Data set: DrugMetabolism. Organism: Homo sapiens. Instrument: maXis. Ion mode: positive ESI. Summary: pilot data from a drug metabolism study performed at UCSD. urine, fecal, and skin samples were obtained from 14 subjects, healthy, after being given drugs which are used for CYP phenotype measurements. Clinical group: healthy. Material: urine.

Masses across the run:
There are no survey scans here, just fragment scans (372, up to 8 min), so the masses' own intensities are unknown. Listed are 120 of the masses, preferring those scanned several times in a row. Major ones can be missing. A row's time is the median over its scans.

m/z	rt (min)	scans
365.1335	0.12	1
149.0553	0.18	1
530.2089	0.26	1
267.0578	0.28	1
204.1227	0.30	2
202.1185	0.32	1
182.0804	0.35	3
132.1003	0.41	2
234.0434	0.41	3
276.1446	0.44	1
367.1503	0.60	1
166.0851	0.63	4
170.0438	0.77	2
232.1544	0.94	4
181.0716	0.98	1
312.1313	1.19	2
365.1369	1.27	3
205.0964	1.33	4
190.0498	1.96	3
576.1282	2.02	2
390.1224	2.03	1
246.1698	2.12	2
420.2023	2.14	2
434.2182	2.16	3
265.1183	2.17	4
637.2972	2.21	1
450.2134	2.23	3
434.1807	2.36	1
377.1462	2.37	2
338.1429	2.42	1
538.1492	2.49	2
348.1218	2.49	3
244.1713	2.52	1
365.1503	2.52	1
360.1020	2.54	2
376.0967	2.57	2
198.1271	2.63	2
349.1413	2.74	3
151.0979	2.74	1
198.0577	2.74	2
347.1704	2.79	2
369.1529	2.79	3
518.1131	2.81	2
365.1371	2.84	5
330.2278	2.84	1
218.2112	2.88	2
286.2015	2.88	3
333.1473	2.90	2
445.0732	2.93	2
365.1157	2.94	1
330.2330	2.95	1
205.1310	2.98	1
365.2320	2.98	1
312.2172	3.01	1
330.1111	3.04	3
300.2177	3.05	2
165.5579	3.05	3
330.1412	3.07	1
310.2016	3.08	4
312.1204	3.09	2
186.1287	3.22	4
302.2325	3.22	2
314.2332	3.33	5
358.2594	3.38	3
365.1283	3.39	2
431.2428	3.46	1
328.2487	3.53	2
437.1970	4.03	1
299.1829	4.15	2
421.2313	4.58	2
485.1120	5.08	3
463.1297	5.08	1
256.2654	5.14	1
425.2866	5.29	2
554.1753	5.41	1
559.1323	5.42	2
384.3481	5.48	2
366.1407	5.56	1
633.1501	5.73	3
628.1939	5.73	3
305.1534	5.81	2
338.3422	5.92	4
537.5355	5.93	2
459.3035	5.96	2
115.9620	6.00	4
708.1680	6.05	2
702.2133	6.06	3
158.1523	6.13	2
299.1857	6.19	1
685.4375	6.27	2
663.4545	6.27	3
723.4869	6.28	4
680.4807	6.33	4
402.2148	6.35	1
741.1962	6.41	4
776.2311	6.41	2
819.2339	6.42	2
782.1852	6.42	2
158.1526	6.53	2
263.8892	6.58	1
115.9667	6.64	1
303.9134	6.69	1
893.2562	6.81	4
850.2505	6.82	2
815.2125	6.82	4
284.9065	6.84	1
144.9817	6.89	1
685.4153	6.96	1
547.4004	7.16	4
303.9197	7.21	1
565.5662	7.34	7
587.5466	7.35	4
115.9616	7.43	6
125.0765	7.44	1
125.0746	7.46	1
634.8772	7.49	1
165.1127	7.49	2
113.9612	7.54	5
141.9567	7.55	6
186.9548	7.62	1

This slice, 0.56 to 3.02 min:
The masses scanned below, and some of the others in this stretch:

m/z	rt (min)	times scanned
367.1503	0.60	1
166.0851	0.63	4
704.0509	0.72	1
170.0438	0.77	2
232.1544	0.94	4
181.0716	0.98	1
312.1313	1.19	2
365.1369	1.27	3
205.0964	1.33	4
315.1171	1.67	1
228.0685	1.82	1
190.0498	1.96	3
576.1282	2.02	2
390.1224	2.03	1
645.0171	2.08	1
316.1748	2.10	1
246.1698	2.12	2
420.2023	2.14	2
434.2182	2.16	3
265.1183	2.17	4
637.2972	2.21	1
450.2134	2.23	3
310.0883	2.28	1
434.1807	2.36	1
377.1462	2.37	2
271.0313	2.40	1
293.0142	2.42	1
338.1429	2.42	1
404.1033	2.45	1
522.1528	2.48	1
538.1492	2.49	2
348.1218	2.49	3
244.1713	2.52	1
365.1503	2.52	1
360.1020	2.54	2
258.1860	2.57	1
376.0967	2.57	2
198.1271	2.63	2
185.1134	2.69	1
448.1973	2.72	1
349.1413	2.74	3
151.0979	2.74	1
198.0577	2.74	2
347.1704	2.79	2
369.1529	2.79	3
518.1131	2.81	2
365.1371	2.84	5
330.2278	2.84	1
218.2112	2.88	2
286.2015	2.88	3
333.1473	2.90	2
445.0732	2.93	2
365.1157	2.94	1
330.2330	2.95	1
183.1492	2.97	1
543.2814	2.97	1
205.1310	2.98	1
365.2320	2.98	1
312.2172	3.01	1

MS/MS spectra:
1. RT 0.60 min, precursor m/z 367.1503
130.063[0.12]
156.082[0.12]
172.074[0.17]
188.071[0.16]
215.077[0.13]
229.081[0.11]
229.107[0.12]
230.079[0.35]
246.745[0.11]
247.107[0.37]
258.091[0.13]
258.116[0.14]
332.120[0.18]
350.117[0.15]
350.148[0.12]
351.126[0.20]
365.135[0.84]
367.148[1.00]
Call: Ion formula probably C17H23N2O7+.
Peaks:
m/z 130.063 C9H8N+
m/z 172.074 C11H10NO+ loss of C6H13NO6
m/z 188.071 C11H10NO2+ loss of C6H13NO5
m/z 229.081 C9H13N2O5+ loss of C8H10O2
m/z 229.107 C11H17O5+ loss of C6H6N2O2
m/z 230.079 C13H12NO3+ loss of C4H11NO4
m/z 247.107 C13H15N2O3+ loss of C4H8O4
m/z 367.148 C17H23N2O7+ (precursor)

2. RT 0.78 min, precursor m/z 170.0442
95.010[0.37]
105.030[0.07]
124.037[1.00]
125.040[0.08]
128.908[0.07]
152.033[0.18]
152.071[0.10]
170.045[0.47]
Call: Composition C7H8NO4+; not identified further. A better scan would help confirm this.

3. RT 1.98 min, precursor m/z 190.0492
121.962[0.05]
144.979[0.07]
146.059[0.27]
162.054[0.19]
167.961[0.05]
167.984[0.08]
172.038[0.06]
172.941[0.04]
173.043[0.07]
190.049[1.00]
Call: Ion C10H8NO3+, likely [M+H]+ of C10H7NO3; structure open.
Peaks:
m/z 146.059 C9H8NO+ loss of CO2
m/z 162.054 C9H8NO2+ loss of CO
m/z 172.038 C10H6NO2+ loss of H2O
m/z 190.049 C10H8NO3+ (precursor)
Possible structures for C10H7NO3 [M+H]+ (probability):
oxepino[4,5-b]pyridine-3-carboxylic acid, O=C(O)c1cnc2c(c1)C=COC=C2: 0.22
3-methyl-2-oxoindole-6-carboxylic acid, CC1=c2ccc(C(=O)O)cc2=NC1=O: 0.08
1,5-benzoxazepine-7-carboxylic acid, O=C(O)c1ccc2c(c1)N=CC=CO2: 0.08
something else: 0.62

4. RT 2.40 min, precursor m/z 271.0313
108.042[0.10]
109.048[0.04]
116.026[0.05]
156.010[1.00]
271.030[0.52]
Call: Putatively sulfamethizole (C9H10N4O2S2, [M+H]+): Cc1nnc(NS(=O)(=O)c2ccc(N)cc2)s1.
Peaks:
m/z 156.010 C6H6NO2S+ (piece *S(=O)(=O)c1ccc(N)cc1)
m/z 271.030 C9H11N4O2S2+ (precursor)

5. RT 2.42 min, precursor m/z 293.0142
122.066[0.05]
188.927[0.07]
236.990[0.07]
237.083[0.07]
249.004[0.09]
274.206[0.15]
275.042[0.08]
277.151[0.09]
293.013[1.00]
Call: Appears at about the same time as scan 4, and the two masses fit one molecule, C9H10N4O2S2, as [M+H]+ there and [M+Na]+ here. The ion is then C9H10N4NaO2S2+.

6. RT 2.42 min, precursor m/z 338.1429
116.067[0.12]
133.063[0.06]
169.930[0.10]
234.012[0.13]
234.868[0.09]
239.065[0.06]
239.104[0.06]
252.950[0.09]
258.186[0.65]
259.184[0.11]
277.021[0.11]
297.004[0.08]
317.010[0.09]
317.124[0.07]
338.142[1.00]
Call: Composition C17H24NO4S+; not identified further. A better scan would help confirm this.

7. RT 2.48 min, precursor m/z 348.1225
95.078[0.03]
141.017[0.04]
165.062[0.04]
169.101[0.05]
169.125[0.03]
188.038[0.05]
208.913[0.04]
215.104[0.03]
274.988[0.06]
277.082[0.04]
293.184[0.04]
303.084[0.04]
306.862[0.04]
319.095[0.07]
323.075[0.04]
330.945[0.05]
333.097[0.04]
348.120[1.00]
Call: Ion formula probably C21H18NO4+. A better scan would help confirm this.

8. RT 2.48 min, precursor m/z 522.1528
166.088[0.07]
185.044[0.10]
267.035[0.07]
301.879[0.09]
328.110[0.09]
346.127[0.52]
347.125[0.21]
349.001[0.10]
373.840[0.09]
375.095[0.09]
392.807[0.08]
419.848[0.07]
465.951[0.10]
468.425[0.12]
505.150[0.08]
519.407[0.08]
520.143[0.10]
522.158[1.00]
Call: Ion formula probably C23H28N3O9S+. A better scan would help confirm this.
Peaks:
m/z 166.088 C6H16NO2S+
m/z 185.044 C8H9O5+
m/z 349.001 C15H9O8S+ loss of C8H19N3O
m/z 375.095 C21H15N2O5+
m/z 522.158 C23H28N3O9S+ (precursor)

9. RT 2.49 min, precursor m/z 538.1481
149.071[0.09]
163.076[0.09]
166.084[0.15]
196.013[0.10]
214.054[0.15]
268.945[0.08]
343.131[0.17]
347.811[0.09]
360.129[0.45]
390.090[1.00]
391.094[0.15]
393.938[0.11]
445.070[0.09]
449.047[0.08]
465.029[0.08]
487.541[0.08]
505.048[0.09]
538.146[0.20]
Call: Likely COc1ccc2nc(S(=O)Cc3ncc(COC4OC(C(=O)O)C(O)C(O)C4O)c(OC)c3C)[nH]c2c1 or a close isomer (C23H27N3O10S, [M+H]+).
Peaks:
m/z 149.071 C8H9N2O+
m/z 163.076 C10H11O2+
m/z 445.070 C20H17N2O8S+
m/z 449.047 C20H17O10S+ loss of C3H11N3
m/z 538.146 C23H28N3O10S+ (precursor)
Possible structures for C23H27N3O10S [M+H]+ (probability):
COc1ccc2nc(S(=O)Cc3ncc(COC4OC(C(=O)O)C(O)C(O)C4O)c(OC)c3C)[nH]c2c1: 0.47
something else: 0.53

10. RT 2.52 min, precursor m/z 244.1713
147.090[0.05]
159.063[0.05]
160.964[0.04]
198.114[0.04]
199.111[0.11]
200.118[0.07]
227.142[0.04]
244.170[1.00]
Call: Composition C16H22NO+; not identified further. A better scan would help confirm this.
Peaks:
m/z 199.111 C14H15O+ loss of C2H7N
m/z 227.142 C16H19O+ loss of NH3
m/z 244.170 C16H22NO+ (precursor)

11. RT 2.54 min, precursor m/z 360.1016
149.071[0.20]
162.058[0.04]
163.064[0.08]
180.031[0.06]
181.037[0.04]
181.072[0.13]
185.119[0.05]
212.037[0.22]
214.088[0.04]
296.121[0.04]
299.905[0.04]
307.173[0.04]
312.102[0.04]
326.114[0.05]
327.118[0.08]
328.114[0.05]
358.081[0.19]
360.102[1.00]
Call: Tentatively Omeprazole sulfide 5-carboxylic acid, COc1ccc2nc(SCc3ncc(C(=O)O)c(OC)c3C)[nH]c2c1 or a related isomer (C17H17N3O4S, [M+H]+).
Peaks:
m/z 149.071 C8H9N2O+
m/z 162.058 C6H12NO2S+ loss of C11H6N2O2
m/z 180.031 C5H10NO4S+ loss of C12H8N2
m/z 212.037 C9H10NO3S+ loss of C8H8N2O
m/z 326.114 C17H16N3O4+ loss of H2S
m/z 360.102 C17H18N3O4S+ (precursor)
Possible structures (probability):
Omeprazole sulfide 5-carboxylic acid, COc1ccc2nc(SCc3ncc(C(=O)O)c(OC)c3C)[nH]c2c1 as [M+H]+: 0.47
COc1ccc2nc(S(=O)Cc3ncc(CO)c(OC)c3CO)[nH]c2c1 as [M+H-H2O]+ (in silico): 0.04
something else: 0.49

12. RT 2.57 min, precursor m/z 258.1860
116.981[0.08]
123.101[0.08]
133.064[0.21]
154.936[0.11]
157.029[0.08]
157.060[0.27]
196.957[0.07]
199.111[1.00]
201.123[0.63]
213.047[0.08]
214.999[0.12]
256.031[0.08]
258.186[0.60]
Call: Composition C17H24NO+; not identified further. A better scan would help confirm this.
Peaks:
m/z 133.064 C9H9O+ loss of C8H15N
m/z 199.111 C14H15O+ loss of C3H9N
m/z 258.186 C17H24NO+ (precursor)

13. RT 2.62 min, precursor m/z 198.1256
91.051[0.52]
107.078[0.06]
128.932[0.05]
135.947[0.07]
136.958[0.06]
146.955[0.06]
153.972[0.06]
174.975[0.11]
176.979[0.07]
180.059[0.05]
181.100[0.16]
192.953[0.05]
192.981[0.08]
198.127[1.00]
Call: Composition C14H16N+; not identified further. A better scan would help confirm this.

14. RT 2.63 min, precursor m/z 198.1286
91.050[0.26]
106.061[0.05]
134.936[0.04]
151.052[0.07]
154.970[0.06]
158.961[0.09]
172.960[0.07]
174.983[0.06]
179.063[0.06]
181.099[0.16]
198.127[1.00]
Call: Ion formula probably C14H16N+.

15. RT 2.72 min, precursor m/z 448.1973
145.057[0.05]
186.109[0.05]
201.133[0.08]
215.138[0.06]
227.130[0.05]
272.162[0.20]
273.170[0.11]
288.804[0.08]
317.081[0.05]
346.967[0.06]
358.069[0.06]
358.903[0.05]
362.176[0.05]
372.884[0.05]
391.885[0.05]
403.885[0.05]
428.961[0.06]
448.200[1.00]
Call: Ion formula probably C23H30NO8+. A better scan would help confirm this.

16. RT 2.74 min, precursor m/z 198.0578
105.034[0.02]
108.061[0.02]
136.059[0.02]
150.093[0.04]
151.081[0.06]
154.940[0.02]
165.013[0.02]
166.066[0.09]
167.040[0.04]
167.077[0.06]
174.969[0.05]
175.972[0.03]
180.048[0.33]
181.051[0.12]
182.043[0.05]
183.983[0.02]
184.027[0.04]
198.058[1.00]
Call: Ion formula probably C9H12NO2S+.

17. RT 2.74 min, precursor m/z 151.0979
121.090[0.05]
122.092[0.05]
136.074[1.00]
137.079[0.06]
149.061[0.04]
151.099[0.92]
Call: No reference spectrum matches. Ranked ion formulas (unconfirmed): C6H15O4+ 0.18.

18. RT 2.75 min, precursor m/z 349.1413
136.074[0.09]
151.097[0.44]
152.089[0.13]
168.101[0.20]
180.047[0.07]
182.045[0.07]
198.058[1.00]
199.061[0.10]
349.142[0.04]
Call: Ion formula probably C20H22NaO4+. This ion alone may not settle the call. Much of the strong signal is not assigned to this ion.

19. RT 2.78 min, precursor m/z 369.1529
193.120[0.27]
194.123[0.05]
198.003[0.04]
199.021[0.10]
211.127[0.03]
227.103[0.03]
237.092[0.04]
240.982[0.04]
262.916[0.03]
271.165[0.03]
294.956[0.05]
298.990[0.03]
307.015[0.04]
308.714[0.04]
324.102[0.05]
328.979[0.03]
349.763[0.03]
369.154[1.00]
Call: Composition C16H26NaO8+; not identified further. A better scan would help confirm this.

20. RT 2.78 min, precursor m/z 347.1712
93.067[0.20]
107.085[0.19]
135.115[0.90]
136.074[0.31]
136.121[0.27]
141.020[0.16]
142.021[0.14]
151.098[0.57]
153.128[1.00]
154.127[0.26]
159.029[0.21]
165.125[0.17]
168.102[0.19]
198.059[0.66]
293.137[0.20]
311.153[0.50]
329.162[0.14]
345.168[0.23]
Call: Ion formula probably C16H27O8+. A better scan would help confirm this.

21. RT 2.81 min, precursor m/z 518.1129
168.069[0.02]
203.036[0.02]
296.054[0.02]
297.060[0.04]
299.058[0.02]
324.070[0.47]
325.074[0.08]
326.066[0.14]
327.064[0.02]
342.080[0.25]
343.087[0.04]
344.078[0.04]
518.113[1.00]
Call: Tentatively 1-hydroxymidazolam beta-glucuronide, O=C(O)C1OC(OCc2ncc3n2-c2ccc(Cl)cc2C(c2ccccc2F)=NC3)C(O)C(O)C1O or a related isomer (C24H21ClFN3O7, [M+H]+).
Peaks:
m/z 342.080 C18H14ClFN3O+ loss of C6H8O6
m/z 518.113 C24H22ClFN3O7+ (precursor)

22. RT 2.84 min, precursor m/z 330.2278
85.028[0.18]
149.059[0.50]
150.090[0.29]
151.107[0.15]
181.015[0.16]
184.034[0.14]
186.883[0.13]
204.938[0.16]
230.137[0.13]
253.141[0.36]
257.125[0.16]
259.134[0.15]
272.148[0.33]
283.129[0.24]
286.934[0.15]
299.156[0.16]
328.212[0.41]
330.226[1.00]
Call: Ion formula probably C17H32NO5+. A better scan would help confirm this.

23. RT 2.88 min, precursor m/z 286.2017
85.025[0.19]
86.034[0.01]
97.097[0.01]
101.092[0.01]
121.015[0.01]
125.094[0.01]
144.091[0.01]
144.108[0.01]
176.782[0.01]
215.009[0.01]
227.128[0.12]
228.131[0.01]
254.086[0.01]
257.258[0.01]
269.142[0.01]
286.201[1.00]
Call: Composition C15H28NO4+; not identified further. A better scan would help confirm this.

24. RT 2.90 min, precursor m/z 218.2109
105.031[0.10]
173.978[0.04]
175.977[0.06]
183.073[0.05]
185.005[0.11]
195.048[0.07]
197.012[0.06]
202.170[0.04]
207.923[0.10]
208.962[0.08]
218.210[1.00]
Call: Ion formula probably C12H28NO2+. A better scan would help confirm this.

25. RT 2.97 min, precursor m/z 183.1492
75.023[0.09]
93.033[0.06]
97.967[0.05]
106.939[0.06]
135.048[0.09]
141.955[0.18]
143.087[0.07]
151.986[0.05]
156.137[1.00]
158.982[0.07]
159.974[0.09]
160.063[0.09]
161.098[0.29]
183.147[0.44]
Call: Ion C10H19N2O+, likely [M+H]+ of C10H18N2O; structure open.
Peaks:
m/z 93.033 C6H5O+
m/z 156.137 C9H18NO+ loss of HCN
m/z 183.147 C10H19N2O+ (precursor)

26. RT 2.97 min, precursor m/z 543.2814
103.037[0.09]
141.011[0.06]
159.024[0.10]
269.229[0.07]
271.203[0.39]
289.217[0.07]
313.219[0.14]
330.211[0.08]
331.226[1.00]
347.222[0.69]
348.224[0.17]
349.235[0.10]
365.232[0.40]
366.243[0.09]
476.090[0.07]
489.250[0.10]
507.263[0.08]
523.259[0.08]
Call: Ion C27H43O11+, likely [M+H]+ of C27H42O11; structure open.
Peaks:
m/z 271.203 C19H27O+
m/z 289.217 C19H29O2+
m/z 331.226 C21H31O3+
m/z 347.222 C21H31O4+ loss of C6H12O7
m/z 349.235 C21H33O4+ loss of C6H10O7
m/z 365.232 C21H33O5+ loss of C6H10O6
m/z 489.250 C27H37O8+ loss of 3 H2O
Possible structures for C27H42O11 [M+H]+ (probability):
CC12CCC(OC3OC(C(=O)O)C(O)C(O)C3O)CC1CCC1C2C(=O)CC2(C)C1CCC2(O)C(O)CO: 0.15
Cortolone-3-glucuronide, CC12CC(OC3OC(C(=O)O)C(O)C(O)C3O)CCC1CCC1C2C(=O)CC2(C)C1CCC2(O)C(O)CO: 0.10
CC12CCC(O)CC1CCC1C2C(O)CC2(C)C1CCC2(O)C(=O)COC1OC(C(=O)O)C(O)C(O)C1O: 0.04
something else: 0.71

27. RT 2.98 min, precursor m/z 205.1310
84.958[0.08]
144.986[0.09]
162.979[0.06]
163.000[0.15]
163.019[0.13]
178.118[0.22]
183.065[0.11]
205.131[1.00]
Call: Elutes with scan 25, and the two masses fit one molecule, C10H18N2O, as [M+H]+ there and [M+Na]+ here. The ion is then C10H18N2NaO+.

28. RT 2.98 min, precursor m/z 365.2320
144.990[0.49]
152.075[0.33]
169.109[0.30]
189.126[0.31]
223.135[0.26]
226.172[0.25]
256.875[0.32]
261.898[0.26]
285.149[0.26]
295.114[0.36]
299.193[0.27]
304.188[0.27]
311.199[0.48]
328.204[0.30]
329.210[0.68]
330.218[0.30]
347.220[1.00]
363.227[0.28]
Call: Composition C21H33O5+; not identified further.
Peaks:
m/z 189.126 C13H17O+ loss of C8H16O4
m/z 285.149 C18H21O3+
m/z 311.199 C21H27O2+ loss of 3 H2O
m/z 329.210 C21H29O3+ loss of 2 H2O
m/z 347.220 C21H31O4+ loss of H2O
Possible structures for C21H32O5 [M+H]+ (probability):
Tetrahydrocortisone, CC12CCC(O)CC1CCC1C2C(=O)CC2(C)C1CCC2(O)C(=O)CO: 0.28
5beta-dihydrocortisol, CC12CCC(=O)CC1CCC1C2C(O)CC2(C)C1CCC2(O)C(=O)CO: 0.09
something else: 0.63

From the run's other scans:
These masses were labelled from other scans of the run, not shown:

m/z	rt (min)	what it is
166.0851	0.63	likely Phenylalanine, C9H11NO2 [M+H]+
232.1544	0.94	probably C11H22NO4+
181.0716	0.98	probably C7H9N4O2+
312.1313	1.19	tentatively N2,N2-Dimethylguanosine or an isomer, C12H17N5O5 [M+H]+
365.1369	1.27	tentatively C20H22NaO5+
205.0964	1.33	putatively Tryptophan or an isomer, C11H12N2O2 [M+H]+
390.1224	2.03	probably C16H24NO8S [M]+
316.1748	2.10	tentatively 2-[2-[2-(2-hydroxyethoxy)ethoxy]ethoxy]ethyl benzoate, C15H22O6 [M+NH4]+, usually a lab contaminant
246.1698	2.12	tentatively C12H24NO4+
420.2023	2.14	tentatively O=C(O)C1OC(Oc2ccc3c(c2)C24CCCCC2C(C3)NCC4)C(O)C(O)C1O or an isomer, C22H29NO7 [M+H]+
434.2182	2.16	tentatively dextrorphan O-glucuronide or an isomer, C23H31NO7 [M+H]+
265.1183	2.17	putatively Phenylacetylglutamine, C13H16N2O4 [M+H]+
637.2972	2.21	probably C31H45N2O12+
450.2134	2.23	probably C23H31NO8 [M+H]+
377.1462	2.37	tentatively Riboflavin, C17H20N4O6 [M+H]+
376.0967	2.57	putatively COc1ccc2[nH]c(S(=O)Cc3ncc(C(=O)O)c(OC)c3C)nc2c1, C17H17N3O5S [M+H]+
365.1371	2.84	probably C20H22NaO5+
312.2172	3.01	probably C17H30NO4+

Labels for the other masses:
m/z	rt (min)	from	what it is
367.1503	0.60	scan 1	tentatively C17H23N2O7+
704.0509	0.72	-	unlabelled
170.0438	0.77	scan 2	probably C7H8NO4+
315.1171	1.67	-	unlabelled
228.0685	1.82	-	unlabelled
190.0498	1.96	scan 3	probably C10H7NO3 [M+H]+
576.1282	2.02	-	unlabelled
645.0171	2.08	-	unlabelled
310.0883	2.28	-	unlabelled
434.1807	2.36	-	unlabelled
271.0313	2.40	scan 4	putatively sulfamethizole, C9H10N4O2S2 [M+H]+, often an added standard
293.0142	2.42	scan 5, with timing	probably [M+Na]+ of the molecule that gives 271.0313 (putatively sulfamethizole), often an added standard
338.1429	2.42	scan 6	probably C17H24NO4S+
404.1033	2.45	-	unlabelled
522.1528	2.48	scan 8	tentatively C23H28N3O9S+
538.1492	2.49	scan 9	likely COc1ccc2nc(S(=O)Cc3ncc(COC4OC(C(=O)O)C(O)C(O)C4O)c(OC)c3C)[nH]c2c1 or an isomer, C23H27N3O10S [M+H]+
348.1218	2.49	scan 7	tentatively C21H18NO4+
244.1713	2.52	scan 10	probably C16H22NO+
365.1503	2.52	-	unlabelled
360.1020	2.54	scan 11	tentatively Omeprazole sulfide 5-carboxylic acid or an isomer, C17H17N3O4S [M+H]+
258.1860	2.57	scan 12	probably C17H24NO+
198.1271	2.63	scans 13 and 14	probably C14H16N+
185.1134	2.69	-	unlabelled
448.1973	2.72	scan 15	tentatively C23H30NO8+
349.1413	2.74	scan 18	tentatively C20H22NaO4+ (the spectrum may be mixed)
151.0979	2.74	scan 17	unlabelled
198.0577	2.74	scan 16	tentatively C9H12NO2S+
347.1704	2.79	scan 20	tentatively C16H27O8+
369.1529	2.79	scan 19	probably C16H26NaO8+
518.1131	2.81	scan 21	tentatively 1-hydroxymidazolam beta-glucuronide or an isomer, C24H21ClFN3O7 [M+H]+
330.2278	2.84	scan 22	tentatively C17H32NO5+
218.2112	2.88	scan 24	tentatively C12H28NO2+
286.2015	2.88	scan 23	probably C15H28NO4+
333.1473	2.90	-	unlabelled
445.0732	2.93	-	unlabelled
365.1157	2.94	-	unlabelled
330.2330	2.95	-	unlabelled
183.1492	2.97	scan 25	probably C10H18N2O [M+H]+
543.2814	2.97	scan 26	probably C27H42O11 [M+H]+
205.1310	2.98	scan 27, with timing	probably [M+Na]+ of the molecule that gives 183.1492 (C10H18N2O)
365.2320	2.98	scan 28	C21H33O5+

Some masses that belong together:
- At 2.40 min, 2 masses probably come from one molecule, putatively sulfamethizole (C9H10N4O2S2), often an added standard: 271.0313 [M+H]+ and 293.0142 [M+Na]+.
- At 2.97 min, 2 masses probably come from one molecule, C10H18N2O: 183.1492 [M+H]+ and 205.1310 [M+Na]+.